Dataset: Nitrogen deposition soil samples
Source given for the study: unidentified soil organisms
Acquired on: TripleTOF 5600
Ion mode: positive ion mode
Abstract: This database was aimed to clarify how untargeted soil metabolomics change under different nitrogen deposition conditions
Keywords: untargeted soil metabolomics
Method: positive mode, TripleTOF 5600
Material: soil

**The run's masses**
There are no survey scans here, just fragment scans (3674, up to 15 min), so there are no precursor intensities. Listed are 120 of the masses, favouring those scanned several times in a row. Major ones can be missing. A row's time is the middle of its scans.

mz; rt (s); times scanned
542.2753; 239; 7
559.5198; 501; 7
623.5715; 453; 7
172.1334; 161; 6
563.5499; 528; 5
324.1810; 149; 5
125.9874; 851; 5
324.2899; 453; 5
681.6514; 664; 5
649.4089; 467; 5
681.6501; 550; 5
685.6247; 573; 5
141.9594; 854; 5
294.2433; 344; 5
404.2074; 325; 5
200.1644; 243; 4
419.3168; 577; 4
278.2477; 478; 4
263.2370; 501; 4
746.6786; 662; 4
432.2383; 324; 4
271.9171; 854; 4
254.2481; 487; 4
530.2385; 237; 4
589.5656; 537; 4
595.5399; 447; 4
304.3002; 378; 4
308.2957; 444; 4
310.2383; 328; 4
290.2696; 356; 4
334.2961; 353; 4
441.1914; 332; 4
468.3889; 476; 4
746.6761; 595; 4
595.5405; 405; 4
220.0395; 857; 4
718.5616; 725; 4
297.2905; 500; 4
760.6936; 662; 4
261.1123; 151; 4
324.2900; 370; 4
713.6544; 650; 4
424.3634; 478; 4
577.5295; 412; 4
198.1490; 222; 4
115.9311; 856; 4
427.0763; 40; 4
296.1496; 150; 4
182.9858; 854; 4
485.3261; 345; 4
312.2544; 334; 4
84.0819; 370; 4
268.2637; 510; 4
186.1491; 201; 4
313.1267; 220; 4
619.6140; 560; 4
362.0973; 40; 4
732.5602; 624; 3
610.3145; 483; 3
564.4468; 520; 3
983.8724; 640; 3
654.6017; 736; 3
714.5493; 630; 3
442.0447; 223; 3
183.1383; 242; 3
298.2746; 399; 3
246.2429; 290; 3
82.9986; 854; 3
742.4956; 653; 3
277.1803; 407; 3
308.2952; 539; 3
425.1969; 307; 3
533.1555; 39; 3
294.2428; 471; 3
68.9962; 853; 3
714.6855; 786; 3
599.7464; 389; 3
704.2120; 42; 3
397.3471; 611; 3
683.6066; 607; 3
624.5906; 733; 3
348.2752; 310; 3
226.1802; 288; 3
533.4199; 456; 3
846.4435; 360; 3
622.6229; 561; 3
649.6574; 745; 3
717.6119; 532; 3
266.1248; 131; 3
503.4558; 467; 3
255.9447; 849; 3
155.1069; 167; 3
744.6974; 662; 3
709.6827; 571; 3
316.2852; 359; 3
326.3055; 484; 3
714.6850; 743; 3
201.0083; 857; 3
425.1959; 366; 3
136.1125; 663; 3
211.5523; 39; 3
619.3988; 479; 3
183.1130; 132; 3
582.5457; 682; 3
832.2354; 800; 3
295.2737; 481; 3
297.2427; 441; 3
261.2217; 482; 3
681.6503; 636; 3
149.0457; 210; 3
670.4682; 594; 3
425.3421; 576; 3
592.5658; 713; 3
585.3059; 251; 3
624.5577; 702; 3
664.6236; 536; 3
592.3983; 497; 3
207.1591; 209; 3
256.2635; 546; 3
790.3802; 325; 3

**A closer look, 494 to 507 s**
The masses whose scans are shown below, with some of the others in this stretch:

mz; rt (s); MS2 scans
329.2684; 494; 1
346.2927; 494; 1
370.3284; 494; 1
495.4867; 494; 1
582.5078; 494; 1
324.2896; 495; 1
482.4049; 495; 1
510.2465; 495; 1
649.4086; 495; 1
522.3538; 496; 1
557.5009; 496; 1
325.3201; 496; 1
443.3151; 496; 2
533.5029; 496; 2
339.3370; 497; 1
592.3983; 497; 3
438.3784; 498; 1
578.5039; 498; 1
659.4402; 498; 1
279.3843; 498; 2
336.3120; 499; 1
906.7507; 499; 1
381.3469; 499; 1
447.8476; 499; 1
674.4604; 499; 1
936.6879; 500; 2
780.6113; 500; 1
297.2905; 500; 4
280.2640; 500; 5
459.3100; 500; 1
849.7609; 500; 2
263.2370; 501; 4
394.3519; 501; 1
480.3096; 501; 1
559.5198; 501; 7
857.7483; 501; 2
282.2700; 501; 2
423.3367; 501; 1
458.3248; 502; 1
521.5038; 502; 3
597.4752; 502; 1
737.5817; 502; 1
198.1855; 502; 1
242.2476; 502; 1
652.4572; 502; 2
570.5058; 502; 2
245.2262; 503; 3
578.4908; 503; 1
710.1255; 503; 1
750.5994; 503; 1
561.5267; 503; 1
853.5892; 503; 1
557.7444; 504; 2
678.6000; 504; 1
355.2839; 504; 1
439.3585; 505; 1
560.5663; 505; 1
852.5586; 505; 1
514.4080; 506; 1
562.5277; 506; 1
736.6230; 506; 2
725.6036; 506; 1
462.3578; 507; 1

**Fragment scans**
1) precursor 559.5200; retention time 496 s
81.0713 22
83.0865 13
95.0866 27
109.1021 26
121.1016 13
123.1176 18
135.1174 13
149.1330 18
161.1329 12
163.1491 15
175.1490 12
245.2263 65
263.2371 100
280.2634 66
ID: Composition C36H67N2O2+; not identified further. (p = 0.97).
Peak formulas, by exact mass:
81.0713 = C6H9+
83.0865 = C6H11+
95.0866 = C7H11+
109.1021 = C8H13+
121.1016 = C9H13+
123.1176 = C9H15+
135.1174 = C10H15+
149.1330 = C11H17+
161.1329 = C12H17+
163.1491 = C12H19+
175.1490 = C13H19+
245.2263 = C18H29+
263.2371 = C18H31O+
280.2634 = C18H34NO+

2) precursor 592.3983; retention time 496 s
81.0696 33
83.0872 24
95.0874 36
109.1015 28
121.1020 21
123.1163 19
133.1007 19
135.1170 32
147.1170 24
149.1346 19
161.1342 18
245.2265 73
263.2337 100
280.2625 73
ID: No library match. No confident formula. Fragments with one fitting formula: 121.1020 C9H13+, 109.1015 C8H13+, 83.0872 C6H11+.

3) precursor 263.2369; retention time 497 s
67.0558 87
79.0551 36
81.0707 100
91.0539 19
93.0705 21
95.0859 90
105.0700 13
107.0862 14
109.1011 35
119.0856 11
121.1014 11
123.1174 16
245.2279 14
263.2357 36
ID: Composition C18H31O+; not identified further. (p = 1.00). Class: Fatty Acyls.
Peak formulas, by exact mass:
67.0558 = C5H7+
79.0551 = C6H7+
81.0707 = C6H9+
91.0539 = C7H7+
93.0705 = C7H9+
95.0859 = C7H11+
105.0700 = C8H9+
107.0862 = C8H11+
109.1011 = C8H13+
119.0856 = C9H11+
121.1014 = C9H13+
123.1174 = C9H15+
245.2279 = C18H29+ (loss of H2O)
263.2357 = precursor

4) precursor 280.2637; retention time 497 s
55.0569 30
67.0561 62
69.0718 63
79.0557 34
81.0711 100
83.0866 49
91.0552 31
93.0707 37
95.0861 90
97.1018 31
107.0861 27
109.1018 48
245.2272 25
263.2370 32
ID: Composition C18H34NO+; not identified further. (p = 1.00). Class: Fatty Acyls.
Peak formulas, by exact mass:
79.0557 = C6H7+
81.0711 = C6H9+
83.0866 = C6H11+
91.0552 = C7H7+
93.0707 = C7H9+
95.0861 = C7H11+
97.1018 = C7H13+
107.0861 = C8H11+
109.1018 = C8H13+
245.2272 = C18H29+ (loss of H2O + NH3)
263.2370 = C18H31O+ (loss of NH3)

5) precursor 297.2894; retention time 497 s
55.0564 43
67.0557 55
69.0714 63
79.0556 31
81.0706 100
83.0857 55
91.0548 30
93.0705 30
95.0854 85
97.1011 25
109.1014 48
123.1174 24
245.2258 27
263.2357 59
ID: Composition C18H37N2O+; not identified further. Another ion of the same compound would help confirm this. (p = 0.97).
Peak formulas, by exact mass:
67.0557 = C5H7+
69.0714 = C5H9+
79.0556 = C6H7+
81.0706 = C6H9+
83.0857 = C6H11+
91.0548 = C7H7+
93.0705 = C7H9+
95.0854 = C7H11+
97.1011 = C7H13+
109.1014 = C8H13+
123.1174 = C9H15+

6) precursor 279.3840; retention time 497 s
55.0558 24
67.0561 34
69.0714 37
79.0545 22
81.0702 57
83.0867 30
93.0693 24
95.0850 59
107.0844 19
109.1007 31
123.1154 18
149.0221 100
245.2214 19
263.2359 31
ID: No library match. No confident formula. Fragments with one fitting formula: 79.0545 C6H7+, 69.0714 C5H9+, 55.0558 C4H7+.

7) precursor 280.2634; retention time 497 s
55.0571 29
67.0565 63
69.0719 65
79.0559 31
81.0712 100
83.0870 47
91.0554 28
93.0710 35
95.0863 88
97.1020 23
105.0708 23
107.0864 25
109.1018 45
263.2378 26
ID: Composition C18H34NO+; not identified further. (p = 1.00). Class: Fatty Acyls.
Peak formulas, by exact mass:
79.0559 = C6H7+
81.0712 = C6H9+
83.0870 = C6H11+
91.0554 = C7H7+
93.0710 = C7H9+
95.0863 = C7H11+
97.1020 = C7H13+
105.0708 = C8H9+
107.0864 = C8H11+
109.1018 = C8H13+
263.2378 = C18H31O+ (loss of NH3)

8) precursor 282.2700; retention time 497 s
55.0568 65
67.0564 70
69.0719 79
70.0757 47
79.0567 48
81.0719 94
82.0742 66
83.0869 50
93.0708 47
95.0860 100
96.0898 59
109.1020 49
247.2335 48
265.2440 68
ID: Ion formula probably C18H34NO+. What was isolated is the M+2 isotope of that ion.

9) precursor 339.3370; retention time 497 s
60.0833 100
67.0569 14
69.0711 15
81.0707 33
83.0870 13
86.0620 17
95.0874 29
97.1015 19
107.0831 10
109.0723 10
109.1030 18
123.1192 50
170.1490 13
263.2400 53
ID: Ion formula probably C21H43N2O+. This scan alone may not settle the call. Much of the strong signal is not assigned to this ion.

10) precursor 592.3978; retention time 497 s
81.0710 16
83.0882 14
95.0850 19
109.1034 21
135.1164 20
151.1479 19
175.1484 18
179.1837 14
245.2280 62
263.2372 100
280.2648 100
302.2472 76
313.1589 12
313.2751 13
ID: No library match. Candidate ion formulas, none certain: C37H54NO5+, score 0.09. Fragments with one fitting formula: 81.0710 C6H9+.

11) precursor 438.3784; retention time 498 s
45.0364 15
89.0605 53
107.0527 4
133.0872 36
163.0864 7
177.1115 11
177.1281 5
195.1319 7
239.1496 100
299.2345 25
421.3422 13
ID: Ion C23H52NO6+, likely [M+NH4]+ of C23H48O6; structure open. (p = 0.88). Class: Organooxygen compounds.
Peak formulas, by exact mass:
177.1281 = C12H17O+
239.1496 = C10H23O6+
Possible structures for C23H48O6 [M+NH4]+ (probability):
0.15 2-[2-[2-[2-(2-tridecoxyethoxy)ethoxy]ethoxy]ethoxy]ethanol, CCCCCCCCCCCCCOCCOCCOCCOCCOCCO
0.05 CCCCCCCCCCCC(C)OCCOCCOCCOCCOCCO (in silico)
0.80 none of these

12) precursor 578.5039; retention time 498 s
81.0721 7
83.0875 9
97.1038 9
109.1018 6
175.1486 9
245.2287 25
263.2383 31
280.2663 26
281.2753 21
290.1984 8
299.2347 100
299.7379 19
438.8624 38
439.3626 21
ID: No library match. No confident formula. Fragments with one fitting formula: 109.1018 C8H13+.

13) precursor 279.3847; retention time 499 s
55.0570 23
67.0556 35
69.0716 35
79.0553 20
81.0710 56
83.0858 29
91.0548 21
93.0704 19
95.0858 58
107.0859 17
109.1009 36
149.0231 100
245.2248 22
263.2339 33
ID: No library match. No confident formula. Fragments with one fitting formula: 79.0553 C6H7+, 69.0716 C5H9+, 67.0556 C5H7+.

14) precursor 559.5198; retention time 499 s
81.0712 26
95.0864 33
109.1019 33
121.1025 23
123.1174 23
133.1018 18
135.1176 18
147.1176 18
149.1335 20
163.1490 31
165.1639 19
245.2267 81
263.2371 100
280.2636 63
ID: Composition C36H67N2O2+; not identified further. (p = 0.97).
Peak formulas, by exact mass:
81.0712 = C6H9+
95.0864 = C7H11+
109.1019 = C8H13+
121.1025 = C9H13+
123.1174 = C9H15+
133.1018 = C10H13+
135.1176 = C10H15+
147.1176 = C11H15+
149.1335 = C11H17+
163.1490 = C12H19+
165.1639 = C12H21+
245.2267 = C18H29+
263.2371 = C18H31O+
280.2636 = C18H34NO+

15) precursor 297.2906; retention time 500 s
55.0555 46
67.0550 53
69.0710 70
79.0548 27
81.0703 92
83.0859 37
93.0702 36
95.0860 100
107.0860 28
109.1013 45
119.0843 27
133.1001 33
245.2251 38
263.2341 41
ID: Composition C18H37N2O+; not identified further. Another ion of the same compound would help confirm this. (p = 0.97).
Peak formulas, by exact mass:
55.0555 = C4H7+
67.0550 = C5H7+
69.0710 = C5H9+
79.0548 = C6H7+
81.0703 = C6H9+
83.0859 = C6H11+
93.0702 = C7H9+
95.0860 = C7H11+
107.0860 = C8H11+
109.1013 = C8H13+
119.0843 = C9H11+
133.1001 = C10H13+

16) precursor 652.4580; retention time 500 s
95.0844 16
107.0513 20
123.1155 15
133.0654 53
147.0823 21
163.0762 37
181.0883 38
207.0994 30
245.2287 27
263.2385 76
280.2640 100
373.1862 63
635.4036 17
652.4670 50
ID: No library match. No confident formula.

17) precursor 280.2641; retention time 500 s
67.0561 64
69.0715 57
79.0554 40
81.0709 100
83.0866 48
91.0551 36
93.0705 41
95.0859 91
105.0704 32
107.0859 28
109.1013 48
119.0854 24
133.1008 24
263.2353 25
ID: Composition C18H34NO+; not identified further. (p = 1.00). Class: Fatty Acyls.
Peak formulas, by exact mass:
69.0715 = C5H9+
79.0554 = C6H7+
81.0709 = C6H9+
83.0866 = C6H11+
91.0551 = C7H7+
93.0705 = C7H9+
95.0859 = C7H11+
105.0704 = C8H9+
107.0859 = C8H11+
109.1013 = C8H13+
119.0854 = C9H11+
133.1008 = C10H13+
263.2353 = C18H31O+ (loss of NH3)

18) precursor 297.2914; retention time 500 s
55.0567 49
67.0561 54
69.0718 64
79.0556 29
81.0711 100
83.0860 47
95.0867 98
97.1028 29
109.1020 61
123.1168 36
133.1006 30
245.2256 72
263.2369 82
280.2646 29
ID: Composition C18H37N2O+; not identified further. Another ion of the same compound would help confirm this. (p = 0.97).
Peak formulas, by exact mass:
79.0556 = C6H7+
81.0711 = C6H9+
83.0860 = C6H11+
95.0867 = C7H11+
97.1028 = C7H13+
109.1020 = C8H13+
123.1168 = C9H15+
133.1006 = C10H13+
280.2646 = C18H34NO+ (loss of NH3)

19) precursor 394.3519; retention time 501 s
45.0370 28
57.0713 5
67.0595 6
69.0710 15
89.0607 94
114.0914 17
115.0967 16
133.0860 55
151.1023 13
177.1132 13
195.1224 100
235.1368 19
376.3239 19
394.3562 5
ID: Ion C21H48NO5+, likely [M+NH4]+ of C21H44O5; structure open. (p = 0.94). Class: Organooxygen compounds.
Peak formulas, by exact mass:
57.0713 = C4H9+
69.0710 = C5H9+
195.1224 = C8H19O5+
394.3562 = precursor
Possible structures for C21H44O5 [M+NH4]+ (probability):
0.13 2-[2-[2-(2-tridecoxyethoxy)ethoxy]ethoxy]ethanol, CCCCCCCCCCCCCOCCOCCOCCOCCO
0.06 2-[2-[2-(2-tridecan-7-yloxyethoxy)ethoxy]ethoxy]ethanol, CCCCCCC(CCCCCC)OCCOCCOCCOCCO
0.04 CCCCCCCCCCCC(C)OCCOCCOCCOCCO (in silico)
0.77 none of these

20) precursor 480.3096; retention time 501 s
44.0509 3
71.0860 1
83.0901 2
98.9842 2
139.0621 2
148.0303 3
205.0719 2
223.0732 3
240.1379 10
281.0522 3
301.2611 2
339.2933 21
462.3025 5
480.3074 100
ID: Level 3: LPE 18:1 | C23H46NO7P | [M+H]+.
Peak formulas, by exact mass:
44.0509 = C2H6N+
71.0860 = C5H11+
98.9842 = H4O4P+
223.0732 = C8H16O5P+
339.2933 = C21H39O3+
462.3025 = C23H45NO6P+ (loss of H2O)
480.3074 = precursor

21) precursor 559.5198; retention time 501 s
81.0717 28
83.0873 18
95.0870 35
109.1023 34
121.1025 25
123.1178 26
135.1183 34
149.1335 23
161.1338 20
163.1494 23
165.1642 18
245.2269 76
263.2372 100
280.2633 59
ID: Composition C36H67N2O2+; not identified further. (p = 0.97).
Peak formulas, by exact mass:
95.0870 = C7H11+
109.1023 = C8H13+
121.1025 = C9H13+
123.1178 = C9H15+
135.1183 = C10H15+
149.1335 = C11H17+
161.1338 = C12H17+
163.1494 = C12H19+
165.1642 = C12H21+
245.2269 = C18H29+
263.2372 = C18H31O+
280.2633 = C18H34NO+

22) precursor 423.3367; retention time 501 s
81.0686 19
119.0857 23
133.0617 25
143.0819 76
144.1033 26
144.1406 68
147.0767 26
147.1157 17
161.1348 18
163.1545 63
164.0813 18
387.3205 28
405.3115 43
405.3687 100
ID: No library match. No confident formula. Fragments with one fitting formula: 163.1545 C6H19N4O+, 144.1033 C7H14NO2+.

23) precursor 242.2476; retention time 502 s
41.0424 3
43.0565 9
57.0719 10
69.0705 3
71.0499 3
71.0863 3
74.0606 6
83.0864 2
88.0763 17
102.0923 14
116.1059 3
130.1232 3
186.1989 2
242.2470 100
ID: Composition C15H32NO+; not identified further. (p = 1.00).
Peak formulas, by exact mass:
69.0705 = C5H9+
71.0499 = C4H7O+
71.0863 = C5H11+
74.0606 = C3H8NO+
83.0864 = C6H11+
88.0763 = C4H10NO+
102.0923 = C5H12NO+
116.1059 = C6H14NO+
130.1232 = C7H16NO+
242.2470 = precursor

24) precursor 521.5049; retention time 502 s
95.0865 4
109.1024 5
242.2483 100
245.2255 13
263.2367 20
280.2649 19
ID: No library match. Candidate ion formulas, none certain: C33H65N2O2+, score 0.48.

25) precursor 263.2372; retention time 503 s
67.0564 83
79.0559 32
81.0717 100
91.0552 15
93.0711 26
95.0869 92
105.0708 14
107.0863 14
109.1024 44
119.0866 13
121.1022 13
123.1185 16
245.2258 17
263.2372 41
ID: Composition C18H31O+; not identified further. (p = 1.00). Class: Fatty Acyls.
Peak formulas, by exact mass:
79.0559 = C6H7+
91.0552 = C7H7+
93.0711 = C7H9+
95.0869 = C7H11+
105.0708 = C8H9+
107.0863 = C8H11+
109.1024 = C8H13+
119.0866 = C9H11+
121.1022 = C9H13+
123.1185 = C9H15+
245.2258 = C18H29+ (loss of H2O)
263.2372 = precursor

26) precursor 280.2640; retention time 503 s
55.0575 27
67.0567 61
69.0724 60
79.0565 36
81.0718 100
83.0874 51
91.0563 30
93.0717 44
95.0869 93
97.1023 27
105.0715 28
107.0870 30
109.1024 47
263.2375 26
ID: Composition C18H34NO+; not identified further. (p = 1.00). Class: Fatty Acyls.
Peak formulas, by exact mass:
93.0717 = C7H9+
95.0869 = C7H11+
97.1023 = C7H13+
105.0715 = C8H9+
107.0870 = C8H11+
109.1024 = C8H13+
263.2375 = C18H31O+ (loss of NH3)

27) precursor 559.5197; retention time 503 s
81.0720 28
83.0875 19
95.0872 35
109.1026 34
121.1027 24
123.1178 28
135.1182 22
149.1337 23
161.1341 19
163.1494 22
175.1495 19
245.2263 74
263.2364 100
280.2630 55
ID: Composition C36H67N2O2+; not identified further. (p = 0.97).
Peak formulas, by exact mass:
95.0872 = C7H11+
109.1026 = C8H13+
121.1027 = C9H13+
123.1178 = C9H15+
135.1182 = C10H15+
149.1337 = C11H17+
161.1341 = C12H17+
163.1494 = C12H19+
175.1495 = C13H19+
245.2263 = C18H29+
263.2364 = C18H31O+
280.2630 = C18H34NO+

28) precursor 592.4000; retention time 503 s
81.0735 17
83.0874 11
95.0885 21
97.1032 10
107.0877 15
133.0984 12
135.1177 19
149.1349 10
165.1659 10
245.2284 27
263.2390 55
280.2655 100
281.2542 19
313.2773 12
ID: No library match. No confident formula. Fragments with one fitting formula: 135.1177 C10H15+.

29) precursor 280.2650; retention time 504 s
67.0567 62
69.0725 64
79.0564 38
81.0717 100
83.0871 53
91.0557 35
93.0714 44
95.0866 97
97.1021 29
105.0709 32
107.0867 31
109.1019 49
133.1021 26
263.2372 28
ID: Composition C18H34NO+; not identified further. (p = 1.00). Class: Fatty Acyls.
Peak formulas, by exact mass:
83.0871 = C6H11+
91.0557 = C7H7+
93.0714 = C7H9+
95.0866 = C7H11+
97.1021 = C7H13+
105.0709 = C8H9+
107.0867 = C8H11+
109.1019 = C8H13+
133.1021 = C10H13+
263.2372 = C18H31O+ (loss of NH3)

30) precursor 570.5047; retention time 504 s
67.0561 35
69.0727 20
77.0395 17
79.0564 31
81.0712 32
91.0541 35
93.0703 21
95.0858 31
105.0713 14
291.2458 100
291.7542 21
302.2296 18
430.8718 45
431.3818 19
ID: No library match. No confident formula. Fragments with one fitting formula: 95.0858 C7H11+, 93.0703 C7H9+, 81.0712 C6H9+, 77.0395 C6H5+.

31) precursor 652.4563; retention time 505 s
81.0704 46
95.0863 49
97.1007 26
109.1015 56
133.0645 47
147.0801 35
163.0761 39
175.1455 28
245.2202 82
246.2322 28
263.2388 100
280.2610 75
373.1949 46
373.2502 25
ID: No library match. No confident formula. Fragments with one fitting formula: 109.1015 C8H13+, 97.1007 C7H13+, 95.0863 C7H11+, 81.0704 C6H9+.

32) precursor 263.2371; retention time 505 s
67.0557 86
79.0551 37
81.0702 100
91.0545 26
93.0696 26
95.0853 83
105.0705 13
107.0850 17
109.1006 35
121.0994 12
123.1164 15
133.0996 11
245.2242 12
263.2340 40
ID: Composition C18H31O+; not identified further. (p = 1.00). Class: Fatty Acyls.
Peak formulas, by exact mass:
67.0557 = C5H7+
79.0551 = C6H7+
81.0702 = C6H9+
91.0545 = C7H7+
93.0696 = C7H9+
95.0853 = C7H11+
105.0705 = C8H9+
107.0850 = C8H11+
109.1006 = C8H13+
123.1164 = C9H15+

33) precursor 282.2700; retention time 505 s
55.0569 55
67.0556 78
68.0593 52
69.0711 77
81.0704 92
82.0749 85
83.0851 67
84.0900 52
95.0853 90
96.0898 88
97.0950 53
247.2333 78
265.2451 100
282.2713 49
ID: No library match. No confident formula. Precursor loses NH3 to 265.2451, H2O + NH3 to 247.2333. Fragments with one fitting formula: 81.0704 C6H9+, 69.0711 C5H9+, 67.0556 C5H7+.

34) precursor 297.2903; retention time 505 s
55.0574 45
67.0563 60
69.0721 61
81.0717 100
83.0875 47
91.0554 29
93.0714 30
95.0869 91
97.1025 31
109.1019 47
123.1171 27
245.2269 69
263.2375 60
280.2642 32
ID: Composition C18H37N2O+; not identified further. Another ion of the same compound would help confirm this. (p = 0.91).
Peak formulas, by exact mass:
91.0554 = C7H7+
93.0714 = C7H9+
95.0869 = C7H11+
97.1025 = C7H13+
109.1019 = C8H13+
123.1171 = C9H15+
280.2642 = C18H34NO+ (loss of NH3)

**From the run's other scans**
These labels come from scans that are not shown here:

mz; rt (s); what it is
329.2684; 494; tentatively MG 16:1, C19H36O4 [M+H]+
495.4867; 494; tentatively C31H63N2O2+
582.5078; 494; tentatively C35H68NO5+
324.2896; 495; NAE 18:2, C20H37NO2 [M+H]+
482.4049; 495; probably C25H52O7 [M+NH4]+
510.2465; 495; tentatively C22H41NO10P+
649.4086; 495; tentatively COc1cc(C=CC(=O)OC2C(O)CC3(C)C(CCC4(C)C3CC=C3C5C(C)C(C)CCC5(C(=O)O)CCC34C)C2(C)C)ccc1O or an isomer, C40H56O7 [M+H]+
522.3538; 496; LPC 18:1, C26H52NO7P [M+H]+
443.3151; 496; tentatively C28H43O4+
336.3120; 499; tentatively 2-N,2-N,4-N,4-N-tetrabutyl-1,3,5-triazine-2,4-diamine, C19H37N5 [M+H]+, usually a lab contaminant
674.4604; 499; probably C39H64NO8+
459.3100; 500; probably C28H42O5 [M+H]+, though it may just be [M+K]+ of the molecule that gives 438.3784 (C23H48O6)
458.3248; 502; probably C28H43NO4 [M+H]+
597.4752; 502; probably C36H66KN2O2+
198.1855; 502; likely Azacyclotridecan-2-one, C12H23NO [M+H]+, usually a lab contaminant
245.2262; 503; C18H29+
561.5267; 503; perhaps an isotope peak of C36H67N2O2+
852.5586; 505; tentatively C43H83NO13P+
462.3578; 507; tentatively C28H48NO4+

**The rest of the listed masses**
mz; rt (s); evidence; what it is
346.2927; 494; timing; probably [M+NH4]+ of the molecule that gives 329.2684 (tentatively MG 16:1)
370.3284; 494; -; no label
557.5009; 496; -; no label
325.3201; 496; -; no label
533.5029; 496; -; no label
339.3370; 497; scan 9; tentatively C21H43N2O+ (the spectrum may be mixed)
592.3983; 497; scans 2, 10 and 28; no label
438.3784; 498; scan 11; probably C23H48O6 [M+NH4]+
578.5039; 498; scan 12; no label
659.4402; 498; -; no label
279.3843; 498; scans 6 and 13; no label
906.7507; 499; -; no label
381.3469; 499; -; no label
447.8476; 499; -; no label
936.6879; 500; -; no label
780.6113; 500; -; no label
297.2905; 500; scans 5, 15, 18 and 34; probably C18H37N2O+
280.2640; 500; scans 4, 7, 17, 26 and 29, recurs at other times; C18H34NO+ (perhaps background, or a peak's tail)
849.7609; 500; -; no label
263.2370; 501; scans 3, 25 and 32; C18H31O+
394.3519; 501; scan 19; probably C21H44O5 [M+NH4]+
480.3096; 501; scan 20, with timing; LPE 18:1, C23H46NO7P [M+H]+, though it may just be [M+Na]+ of the molecule that gives 458.3248 (C28H43NO4)
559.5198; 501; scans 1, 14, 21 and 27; C36H67N2O2+
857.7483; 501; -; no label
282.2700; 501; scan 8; perhaps an isotope peak of C18H34NO+
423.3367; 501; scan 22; no label
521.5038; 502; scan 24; no label
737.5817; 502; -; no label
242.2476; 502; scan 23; C15H32NO+
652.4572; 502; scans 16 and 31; no label
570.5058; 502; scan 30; no label
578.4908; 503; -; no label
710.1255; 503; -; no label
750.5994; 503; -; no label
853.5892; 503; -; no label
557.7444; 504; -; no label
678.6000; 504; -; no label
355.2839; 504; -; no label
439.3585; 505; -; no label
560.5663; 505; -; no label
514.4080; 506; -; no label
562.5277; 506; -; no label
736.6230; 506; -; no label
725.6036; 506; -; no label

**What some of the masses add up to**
- At 494 s, 2 masses probably come from one molecule, tentatively MG 16:1 (C19H36O4): 329.2684 [M+H]+ and 346.2927 [M+NH4]+.